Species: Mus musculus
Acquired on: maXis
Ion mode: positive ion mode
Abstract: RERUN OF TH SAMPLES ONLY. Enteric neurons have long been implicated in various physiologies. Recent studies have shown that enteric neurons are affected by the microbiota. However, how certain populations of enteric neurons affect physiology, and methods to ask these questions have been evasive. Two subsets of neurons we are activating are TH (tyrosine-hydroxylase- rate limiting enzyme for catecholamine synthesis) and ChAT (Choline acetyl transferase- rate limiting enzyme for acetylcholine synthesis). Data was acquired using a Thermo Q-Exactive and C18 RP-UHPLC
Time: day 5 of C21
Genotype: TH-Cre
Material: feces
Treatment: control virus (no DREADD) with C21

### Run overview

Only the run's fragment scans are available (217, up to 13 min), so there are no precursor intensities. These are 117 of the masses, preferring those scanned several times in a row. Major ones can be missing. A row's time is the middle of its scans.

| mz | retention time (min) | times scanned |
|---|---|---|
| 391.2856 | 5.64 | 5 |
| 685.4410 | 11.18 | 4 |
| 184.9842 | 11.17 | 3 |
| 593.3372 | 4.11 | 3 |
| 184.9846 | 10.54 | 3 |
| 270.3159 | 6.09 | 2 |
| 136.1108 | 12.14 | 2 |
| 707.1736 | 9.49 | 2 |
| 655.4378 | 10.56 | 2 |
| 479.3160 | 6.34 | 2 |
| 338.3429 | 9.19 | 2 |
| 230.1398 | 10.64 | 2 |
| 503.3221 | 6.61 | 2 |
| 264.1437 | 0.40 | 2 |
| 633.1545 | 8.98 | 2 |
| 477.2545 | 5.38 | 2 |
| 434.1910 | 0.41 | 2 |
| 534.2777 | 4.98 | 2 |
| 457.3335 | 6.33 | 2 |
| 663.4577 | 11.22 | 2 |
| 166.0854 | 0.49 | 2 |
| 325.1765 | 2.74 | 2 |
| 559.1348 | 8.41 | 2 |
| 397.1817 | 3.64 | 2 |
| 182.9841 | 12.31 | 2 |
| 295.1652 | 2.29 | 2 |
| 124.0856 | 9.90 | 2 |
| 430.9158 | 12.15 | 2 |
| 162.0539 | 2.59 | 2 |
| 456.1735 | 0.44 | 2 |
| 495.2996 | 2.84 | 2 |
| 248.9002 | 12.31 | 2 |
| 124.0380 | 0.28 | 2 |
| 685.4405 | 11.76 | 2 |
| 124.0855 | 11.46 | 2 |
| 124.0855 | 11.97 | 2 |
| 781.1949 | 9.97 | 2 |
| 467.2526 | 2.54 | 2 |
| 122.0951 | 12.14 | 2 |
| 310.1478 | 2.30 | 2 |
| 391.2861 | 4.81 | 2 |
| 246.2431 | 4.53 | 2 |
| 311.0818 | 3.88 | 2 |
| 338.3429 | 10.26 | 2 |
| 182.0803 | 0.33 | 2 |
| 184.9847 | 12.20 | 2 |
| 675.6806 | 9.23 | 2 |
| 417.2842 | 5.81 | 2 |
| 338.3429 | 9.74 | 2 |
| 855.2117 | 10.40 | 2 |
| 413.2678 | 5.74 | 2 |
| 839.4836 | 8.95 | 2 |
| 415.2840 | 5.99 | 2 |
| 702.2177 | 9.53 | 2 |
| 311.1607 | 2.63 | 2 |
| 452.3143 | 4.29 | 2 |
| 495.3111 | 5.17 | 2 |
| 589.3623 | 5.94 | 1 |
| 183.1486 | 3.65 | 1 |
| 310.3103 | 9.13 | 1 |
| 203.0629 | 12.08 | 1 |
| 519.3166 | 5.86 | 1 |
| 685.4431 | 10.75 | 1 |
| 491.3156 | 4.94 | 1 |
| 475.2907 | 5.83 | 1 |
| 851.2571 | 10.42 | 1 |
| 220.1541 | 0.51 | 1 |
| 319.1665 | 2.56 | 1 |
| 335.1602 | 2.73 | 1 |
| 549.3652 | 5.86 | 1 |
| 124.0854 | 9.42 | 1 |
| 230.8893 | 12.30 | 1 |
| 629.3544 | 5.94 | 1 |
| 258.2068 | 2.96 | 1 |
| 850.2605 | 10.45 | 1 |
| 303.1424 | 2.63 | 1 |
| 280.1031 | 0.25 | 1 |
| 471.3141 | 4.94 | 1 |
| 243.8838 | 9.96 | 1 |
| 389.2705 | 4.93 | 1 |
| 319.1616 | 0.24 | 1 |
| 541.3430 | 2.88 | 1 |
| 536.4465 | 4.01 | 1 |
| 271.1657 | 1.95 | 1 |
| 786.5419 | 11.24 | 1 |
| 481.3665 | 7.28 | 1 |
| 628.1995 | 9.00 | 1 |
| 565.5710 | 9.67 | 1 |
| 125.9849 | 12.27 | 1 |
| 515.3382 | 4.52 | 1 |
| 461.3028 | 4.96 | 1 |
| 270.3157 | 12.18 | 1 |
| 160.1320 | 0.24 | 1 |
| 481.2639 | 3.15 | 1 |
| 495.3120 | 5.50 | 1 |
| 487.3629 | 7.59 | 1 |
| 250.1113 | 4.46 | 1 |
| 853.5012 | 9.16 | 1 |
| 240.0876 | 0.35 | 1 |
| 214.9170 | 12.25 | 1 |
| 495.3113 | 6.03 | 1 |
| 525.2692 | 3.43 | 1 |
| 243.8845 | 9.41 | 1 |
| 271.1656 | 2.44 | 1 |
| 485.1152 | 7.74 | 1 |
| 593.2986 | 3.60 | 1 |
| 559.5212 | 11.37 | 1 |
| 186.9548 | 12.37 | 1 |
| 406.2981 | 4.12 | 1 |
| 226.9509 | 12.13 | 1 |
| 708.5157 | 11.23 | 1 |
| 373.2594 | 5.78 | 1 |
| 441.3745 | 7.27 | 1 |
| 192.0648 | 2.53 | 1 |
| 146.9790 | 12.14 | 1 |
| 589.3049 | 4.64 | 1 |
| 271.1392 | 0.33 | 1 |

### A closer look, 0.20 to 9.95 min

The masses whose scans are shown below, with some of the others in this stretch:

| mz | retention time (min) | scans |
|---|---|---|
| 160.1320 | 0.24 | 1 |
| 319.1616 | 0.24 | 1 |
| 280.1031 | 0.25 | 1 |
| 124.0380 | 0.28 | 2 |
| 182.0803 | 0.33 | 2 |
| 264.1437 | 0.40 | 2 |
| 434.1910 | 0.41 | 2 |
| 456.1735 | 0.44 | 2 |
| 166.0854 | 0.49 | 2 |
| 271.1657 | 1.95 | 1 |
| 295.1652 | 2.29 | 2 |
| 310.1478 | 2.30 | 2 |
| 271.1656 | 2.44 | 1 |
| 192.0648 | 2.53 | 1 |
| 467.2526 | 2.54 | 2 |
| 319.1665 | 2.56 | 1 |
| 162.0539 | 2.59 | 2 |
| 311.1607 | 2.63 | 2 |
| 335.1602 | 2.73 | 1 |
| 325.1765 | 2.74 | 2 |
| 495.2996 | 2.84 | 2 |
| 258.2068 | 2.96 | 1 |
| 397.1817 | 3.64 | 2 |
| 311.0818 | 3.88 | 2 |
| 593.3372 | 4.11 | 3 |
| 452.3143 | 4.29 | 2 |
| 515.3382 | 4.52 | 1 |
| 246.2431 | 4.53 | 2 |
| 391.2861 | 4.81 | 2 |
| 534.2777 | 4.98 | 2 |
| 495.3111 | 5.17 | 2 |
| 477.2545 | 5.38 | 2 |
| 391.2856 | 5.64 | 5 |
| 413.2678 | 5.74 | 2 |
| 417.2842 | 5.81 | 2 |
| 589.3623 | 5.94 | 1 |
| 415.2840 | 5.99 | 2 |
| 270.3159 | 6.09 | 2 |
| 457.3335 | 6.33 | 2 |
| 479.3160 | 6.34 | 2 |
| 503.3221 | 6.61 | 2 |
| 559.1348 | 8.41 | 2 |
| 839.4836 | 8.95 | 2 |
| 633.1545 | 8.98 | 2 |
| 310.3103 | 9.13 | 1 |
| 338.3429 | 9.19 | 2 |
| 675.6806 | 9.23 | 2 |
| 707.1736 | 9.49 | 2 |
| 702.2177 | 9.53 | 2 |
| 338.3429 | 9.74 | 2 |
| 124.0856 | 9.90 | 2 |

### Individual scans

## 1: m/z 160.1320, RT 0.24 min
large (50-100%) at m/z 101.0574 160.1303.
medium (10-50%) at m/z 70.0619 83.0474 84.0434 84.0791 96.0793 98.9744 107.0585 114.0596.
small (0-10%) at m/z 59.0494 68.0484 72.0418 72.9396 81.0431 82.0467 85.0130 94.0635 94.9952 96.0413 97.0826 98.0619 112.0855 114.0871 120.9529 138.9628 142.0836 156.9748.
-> Mass differences fit C3H9N to 101.0574. Small ions: 84.0791 C5H10N+, 59.0494 C3H7O+. Possible markers: 84.0791 (lysine or pipecolate immonium). No confident formula. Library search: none.

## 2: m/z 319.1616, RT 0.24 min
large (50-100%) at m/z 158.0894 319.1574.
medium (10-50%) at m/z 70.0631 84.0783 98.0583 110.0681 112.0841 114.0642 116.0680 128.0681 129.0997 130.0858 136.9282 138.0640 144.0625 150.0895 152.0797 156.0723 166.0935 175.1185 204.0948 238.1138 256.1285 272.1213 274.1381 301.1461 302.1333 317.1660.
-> Mass differences fit H2O to 301.1461. Small ions: 138.0640 C6H8N3O+, 130.0858 C6H12NO2+, 114.0642 C4H8N3O+. Candidate ion formulas, none certain: C12H23N4O6+ 0.17. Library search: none.

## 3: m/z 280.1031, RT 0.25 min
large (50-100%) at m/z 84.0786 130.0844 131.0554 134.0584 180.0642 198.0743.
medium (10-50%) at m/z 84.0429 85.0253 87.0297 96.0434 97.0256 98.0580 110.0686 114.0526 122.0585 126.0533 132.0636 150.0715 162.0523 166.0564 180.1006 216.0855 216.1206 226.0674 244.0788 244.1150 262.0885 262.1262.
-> Likely formula C10H17NO8 ([M+H]+, ion C10H18NO8+). This scan alone may not settle the call. Estimated probability 0.84.
Peak formulas, by exact mass:
  84.0429 = C4H6NO+
  96.0434 = C5H6NO+
  98.0580 = C5H8NO+
  114.0526 = C5H8NO2+
  122.0585 = C7H8NO+
  126.0533 = C6H8NO2+
  130.0844 = C6H12NO2+
  132.0636 = C5H10NO3+
  134.0584 = C8H8NO+
  162.0523 = C9H8NO2+
  180.0642 = C9H10NO3+
  198.0743 = C9H12NO4+
  216.0855 = C9H14NO5+
  226.0674 = C10H12NO5+
  244.0788 = C10H14NO6+
  262.0885 = C10H16NO7+

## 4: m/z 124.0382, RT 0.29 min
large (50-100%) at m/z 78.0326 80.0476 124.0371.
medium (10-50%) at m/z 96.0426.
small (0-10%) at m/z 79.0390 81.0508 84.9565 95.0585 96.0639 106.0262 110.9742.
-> Mass differences fit CO to 96.0426, CO2 to 80.0476, CH2O2 to 78.0326. Small ions: 78.0326 C5H4N+. No confident formula. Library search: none.

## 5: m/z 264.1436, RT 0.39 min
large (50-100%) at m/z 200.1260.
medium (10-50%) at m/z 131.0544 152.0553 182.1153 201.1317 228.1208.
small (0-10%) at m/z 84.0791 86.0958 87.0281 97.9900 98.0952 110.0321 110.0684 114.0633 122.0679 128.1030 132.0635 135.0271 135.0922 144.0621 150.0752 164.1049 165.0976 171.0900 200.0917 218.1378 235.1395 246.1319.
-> Likely formula C11H21NO6 ([M+H]+, ion C11H22NO6+). This scan alone may not settle the call. Estimated probability 0.78.
Peak formulas, by exact mass:
  84.0791 = C5H10N+
  86.0958 = C5H12N+
  98.0952 = C6H12N+
  132.0635 = C5H10NO3+
  135.0271 = C4H7O5+
  150.0752 = C5H12NO4+
  164.1049 = C10H14NO+
  182.1153 = C10H16NO2+
  200.1260 = C10H18NO3+
  228.1208 = C11H18NO4+
  246.1319 = C11H20NO5+

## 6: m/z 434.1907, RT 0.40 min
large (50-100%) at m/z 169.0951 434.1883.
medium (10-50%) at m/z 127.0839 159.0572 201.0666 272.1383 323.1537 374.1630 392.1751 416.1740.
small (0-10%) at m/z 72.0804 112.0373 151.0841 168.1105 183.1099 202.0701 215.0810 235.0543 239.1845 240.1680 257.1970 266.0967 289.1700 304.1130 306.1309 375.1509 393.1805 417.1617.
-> Mass differences fit H2O to 416.1740, C2H2O to 392.1751, C2H4O2 to 374.1630. Candidate ion formulas, none certain: C25H28N3O2S+ 0.77. If right, neutral C25H27N3O2S, [M+H]+. Under C25H28N3O2S+: fragments: 416.1740 C25H26N3OS+, 392.1751 C23H26N3OS+, 375.1509 C23H23N2OS+, 374.1630 C23H24N3S+, 323.1537 C20H23N2S+, 304.1130 C20H18NS+, 266.0967 C17H16NS+, 235.0543 C16H11S+, 215.0810 C9H15N2O2S+, 183.1099 C9H15N2O2+, 169.0951 C8H13N2O2+, 168.1105 C8H14N3O+, 159.0572 C6H11N2OS+, 151.0841 C8H11N2O+, 112.0373 C5H6NO2+, 72.0804 C4H10N+. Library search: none.

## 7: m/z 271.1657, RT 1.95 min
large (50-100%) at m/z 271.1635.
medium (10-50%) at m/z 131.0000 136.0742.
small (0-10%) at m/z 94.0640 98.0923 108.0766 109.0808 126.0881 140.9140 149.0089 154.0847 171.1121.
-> Ion formula probably C13H23N2O4+. This scan alone may not settle the call.

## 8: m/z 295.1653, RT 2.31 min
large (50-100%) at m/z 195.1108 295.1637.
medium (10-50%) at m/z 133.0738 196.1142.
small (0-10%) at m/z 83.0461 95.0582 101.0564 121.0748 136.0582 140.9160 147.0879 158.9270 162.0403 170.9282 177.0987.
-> Ion formula probably C15H23N2O4+. Estimated probability 0.61.
Peak formulas, by exact mass:
  95.0582 = C5H7N2+
  133.0738 = C8H9N2+
  136.0582 = C4H10NO4+
  195.1108 = C10H15N2O2+
  295.1637 = C15H23N2O4+ (precursor)

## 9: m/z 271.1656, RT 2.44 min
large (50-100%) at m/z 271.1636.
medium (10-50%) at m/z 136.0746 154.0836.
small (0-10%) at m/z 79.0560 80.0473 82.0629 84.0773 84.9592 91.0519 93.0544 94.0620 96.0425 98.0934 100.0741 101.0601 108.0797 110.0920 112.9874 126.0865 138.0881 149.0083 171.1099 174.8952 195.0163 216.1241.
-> Ion formula probably C13H23N2O4+. This scan alone may not settle the call.

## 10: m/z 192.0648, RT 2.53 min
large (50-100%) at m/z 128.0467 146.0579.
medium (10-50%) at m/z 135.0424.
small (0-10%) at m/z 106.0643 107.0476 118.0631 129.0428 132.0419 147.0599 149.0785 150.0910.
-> Likely (2-oxo-2,3-dihydro-1H-indol-3-yl)acetic acid, O=C(O)CC1C(O)=Nc2ccccc21 (C10H9NO3, [M+H]+). Estimated probability 0.86.
Peak formulas, by exact mass:
  106.0643 = C7H8N+
  107.0476 = C7H7O+
  118.0631 = C8H8N+
  132.0419 = C8H6NO+ from *C1C(O)=Nc2ccccc21
  135.0424 = C8H7O2+
  146.0579 = C9H8NO+
Candidates for C10H9NO3 [M+H]+, with the chance of each:
  (2-oxo-2,3-dihydro-1H-indol-3-yl)acetic acid, O=C(O)CC1C(O)=Nc2ccccc21, p=0.86
  something else, p=0.14

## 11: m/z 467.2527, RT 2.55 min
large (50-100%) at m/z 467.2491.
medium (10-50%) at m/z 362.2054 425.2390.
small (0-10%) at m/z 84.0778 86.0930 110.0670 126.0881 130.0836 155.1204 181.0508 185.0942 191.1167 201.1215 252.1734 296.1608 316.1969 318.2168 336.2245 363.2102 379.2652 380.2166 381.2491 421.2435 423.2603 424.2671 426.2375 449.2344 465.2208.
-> Mass differences fit H2O to 449.2344. Candidate ion formulas, none certain: C27H35N2O5+ 0.17. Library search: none.

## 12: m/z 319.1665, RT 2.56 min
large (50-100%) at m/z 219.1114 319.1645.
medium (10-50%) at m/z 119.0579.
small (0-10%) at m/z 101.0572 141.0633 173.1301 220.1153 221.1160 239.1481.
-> Candidate ion formulas, none certain: C17H23N2O4+ 0.74. If right, neutral C17H22N2O4, [M+H]+. Under C17H23N2O4+: assigned ions: 219.1114 C12H15N2O2+, 119.0579 C7H7N2+. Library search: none.

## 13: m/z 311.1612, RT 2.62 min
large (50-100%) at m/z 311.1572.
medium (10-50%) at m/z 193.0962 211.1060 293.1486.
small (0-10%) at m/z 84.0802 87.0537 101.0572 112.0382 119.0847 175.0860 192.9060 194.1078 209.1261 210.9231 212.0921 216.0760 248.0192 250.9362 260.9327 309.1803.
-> Ion formula probably C15H23N2O5+. Estimated probability 0.59.
Peak formulas, by exact mass:
  84.0802 = C5H10N+
  87.0537 = C3H7N2O+
  112.0382 = C5H6NO2+
  119.0847 = C9H11+
  193.0962 = C10H13N2O2+
  209.1261 = C11H17N2O2+
  211.1060 = C10H15N2O3+
  212.0921 = C13H12N2O+•
  216.0760 = C13H12O3+•
  311.1572 = C15H23N2O5+ (precursor)

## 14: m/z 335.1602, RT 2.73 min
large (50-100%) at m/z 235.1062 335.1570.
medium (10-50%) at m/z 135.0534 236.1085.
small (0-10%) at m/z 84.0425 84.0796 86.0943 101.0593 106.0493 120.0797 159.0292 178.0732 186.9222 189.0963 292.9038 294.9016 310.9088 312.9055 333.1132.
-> Small ions: 101.0593 C5H9O2+, 84.0796 C5H10N+. Candidate ion formulas, none certain: C17H23N2O5+ 0.22. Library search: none.

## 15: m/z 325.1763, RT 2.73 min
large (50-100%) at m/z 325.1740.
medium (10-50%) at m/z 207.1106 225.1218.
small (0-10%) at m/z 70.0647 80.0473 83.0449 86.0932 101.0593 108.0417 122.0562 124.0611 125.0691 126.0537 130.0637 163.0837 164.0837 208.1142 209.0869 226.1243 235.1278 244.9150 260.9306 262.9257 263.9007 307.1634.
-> Likely formula C16H24N2O5 ([M+H]+, ion C16H25N2O5+). This scan alone may not settle the call. Estimated probability 0.73.
Peak formulas, by exact mass:
  70.0647 = C4H8N+
  101.0593 = C5H9O2+
  125.0691 = C6H9N2O+
  126.0537 = C6H8NO2+
  163.0837 = C9H11N2O+
  207.1106 = C11H15N2O2+
  225.1218 = C11H17N2O3+
  235.1278 = C9H19N2O5+
  307.1634 = C16H23N2O4+
  325.1740 = C16H25N2O5+ (precursor)

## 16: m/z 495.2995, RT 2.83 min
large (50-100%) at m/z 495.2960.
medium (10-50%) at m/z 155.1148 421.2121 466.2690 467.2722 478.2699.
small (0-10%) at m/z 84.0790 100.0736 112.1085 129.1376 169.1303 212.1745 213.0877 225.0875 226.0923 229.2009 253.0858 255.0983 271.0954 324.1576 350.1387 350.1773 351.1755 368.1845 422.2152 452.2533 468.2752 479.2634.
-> Small ions: 129.1376 C7H17N2+, 84.0790 C5H10N+. No confident formula. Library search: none.

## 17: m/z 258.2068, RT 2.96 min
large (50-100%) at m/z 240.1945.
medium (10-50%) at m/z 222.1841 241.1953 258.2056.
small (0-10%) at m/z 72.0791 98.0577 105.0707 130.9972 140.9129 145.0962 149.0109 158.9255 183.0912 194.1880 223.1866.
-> Likely formula C14H27NO3 ([M+H]+, ion C14H28NO3+). This scan alone may not settle the call. Estimated probability 0.88.
Peak formulas, by exact mass:
  72.0791 = C4H10N+
  222.1841 = C14H24NO+
  240.1945 = C14H26NO2+
  258.2056 = C14H28NO3+ (precursor)
Candidates for C14H27NO3 [M+H]+, with the chance of each:
  CC1NC(CCCCCCCC(=O)O)CCC1O, p=0.11
  something else, p=0.89

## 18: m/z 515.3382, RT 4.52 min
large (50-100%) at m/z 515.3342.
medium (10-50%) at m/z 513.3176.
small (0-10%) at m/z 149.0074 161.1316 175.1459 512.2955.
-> Small ions: 161.1316 C12H17+. Candidate ion formulas, none certain: C31H47O6+ 0.38. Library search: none.

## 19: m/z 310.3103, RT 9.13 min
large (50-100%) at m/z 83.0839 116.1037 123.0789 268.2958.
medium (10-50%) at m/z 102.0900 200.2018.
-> Ion formula probably C20H40NO+. This scan alone may not settle the call. Estimated probability 0.61.
Peak formulas, by exact mass:
  83.0839 = C6H11+
  102.0900 = C5H12NO+
  123.0789 = C8H11O+
  268.2958 = C18H38N+

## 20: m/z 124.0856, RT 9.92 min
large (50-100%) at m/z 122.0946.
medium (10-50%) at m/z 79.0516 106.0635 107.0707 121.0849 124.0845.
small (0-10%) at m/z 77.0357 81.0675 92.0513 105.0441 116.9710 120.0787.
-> No confident formula. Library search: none.

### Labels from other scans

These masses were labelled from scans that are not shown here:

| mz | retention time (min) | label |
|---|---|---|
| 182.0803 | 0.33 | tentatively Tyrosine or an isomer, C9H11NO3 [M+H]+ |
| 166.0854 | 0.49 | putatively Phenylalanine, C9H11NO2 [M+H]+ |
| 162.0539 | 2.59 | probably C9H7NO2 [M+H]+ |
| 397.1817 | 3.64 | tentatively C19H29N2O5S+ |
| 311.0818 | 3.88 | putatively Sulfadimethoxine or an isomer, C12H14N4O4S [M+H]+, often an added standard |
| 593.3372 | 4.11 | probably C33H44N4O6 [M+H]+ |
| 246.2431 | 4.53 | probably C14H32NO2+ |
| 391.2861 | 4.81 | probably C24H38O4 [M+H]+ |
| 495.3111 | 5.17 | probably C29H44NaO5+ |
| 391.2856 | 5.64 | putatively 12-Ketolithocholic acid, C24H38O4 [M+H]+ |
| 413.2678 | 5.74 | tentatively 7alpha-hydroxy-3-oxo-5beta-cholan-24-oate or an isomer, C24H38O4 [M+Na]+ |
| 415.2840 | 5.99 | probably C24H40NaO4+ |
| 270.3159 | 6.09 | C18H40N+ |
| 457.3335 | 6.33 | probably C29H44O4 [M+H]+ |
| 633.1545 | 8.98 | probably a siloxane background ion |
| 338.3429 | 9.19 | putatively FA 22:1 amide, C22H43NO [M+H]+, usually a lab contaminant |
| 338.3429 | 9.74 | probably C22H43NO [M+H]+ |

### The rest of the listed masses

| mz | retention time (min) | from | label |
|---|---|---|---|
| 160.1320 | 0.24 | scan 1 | unknown |
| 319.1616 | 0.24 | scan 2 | unknown |
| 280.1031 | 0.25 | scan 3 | probably C10H17NO8 [M+H]+ |
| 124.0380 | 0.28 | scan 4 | unknown |
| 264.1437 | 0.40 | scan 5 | probably C11H21NO6 [M+H]+ |
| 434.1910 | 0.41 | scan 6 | unknown |
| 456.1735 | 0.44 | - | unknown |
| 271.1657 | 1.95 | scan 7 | tentatively C13H23N2O4+ |
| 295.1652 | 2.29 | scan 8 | tentatively C15H23N2O4+ |
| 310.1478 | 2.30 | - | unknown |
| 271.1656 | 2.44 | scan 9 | tentatively C13H23N2O4+ |
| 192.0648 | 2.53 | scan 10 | likely (2-oxo-2,3-dihydro-1H-indol-3-yl)acetic acid, C10H9NO3 [M+H]+ |
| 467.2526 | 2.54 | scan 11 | unknown |
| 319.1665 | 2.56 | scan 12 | unknown |
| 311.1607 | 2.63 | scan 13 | tentatively C15H23N2O5+ |
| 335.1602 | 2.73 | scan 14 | unknown |
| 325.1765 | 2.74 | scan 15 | probably C16H24N2O5 [M+H]+ |
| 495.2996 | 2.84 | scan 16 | unknown |
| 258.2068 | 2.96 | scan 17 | probably C14H27NO3 [M+H]+ |
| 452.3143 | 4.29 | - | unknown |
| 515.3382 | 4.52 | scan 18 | unknown |
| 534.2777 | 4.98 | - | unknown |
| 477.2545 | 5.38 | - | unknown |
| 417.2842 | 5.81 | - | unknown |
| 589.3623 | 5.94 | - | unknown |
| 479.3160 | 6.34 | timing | probably [M+Na]+ of the molecule that gives 457.3335 (C29H44O4) |
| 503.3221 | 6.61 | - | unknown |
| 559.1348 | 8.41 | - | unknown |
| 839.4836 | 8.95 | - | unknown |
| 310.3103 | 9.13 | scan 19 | tentatively C20H40NO+ |
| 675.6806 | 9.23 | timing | probably [2M+H]+ of the molecule that gives 338.3429 (putatively FA 22:1 amide), usually a lab contaminant |
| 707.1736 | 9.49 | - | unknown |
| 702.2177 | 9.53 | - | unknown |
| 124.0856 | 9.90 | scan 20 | unknown |

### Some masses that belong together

- At 6.33 min, 2 masses probably come from one molecule, C29H44O4: 457.3335 [M+H]+ and 479.3160 [M+Na]+.
- At 9.19 min, 2 masses probably come from one molecule, putatively FA 22:1 amide (C22H43NO), usually a lab contaminant: 338.3429 [M+H]+ and 675.6806 [2M+H]+.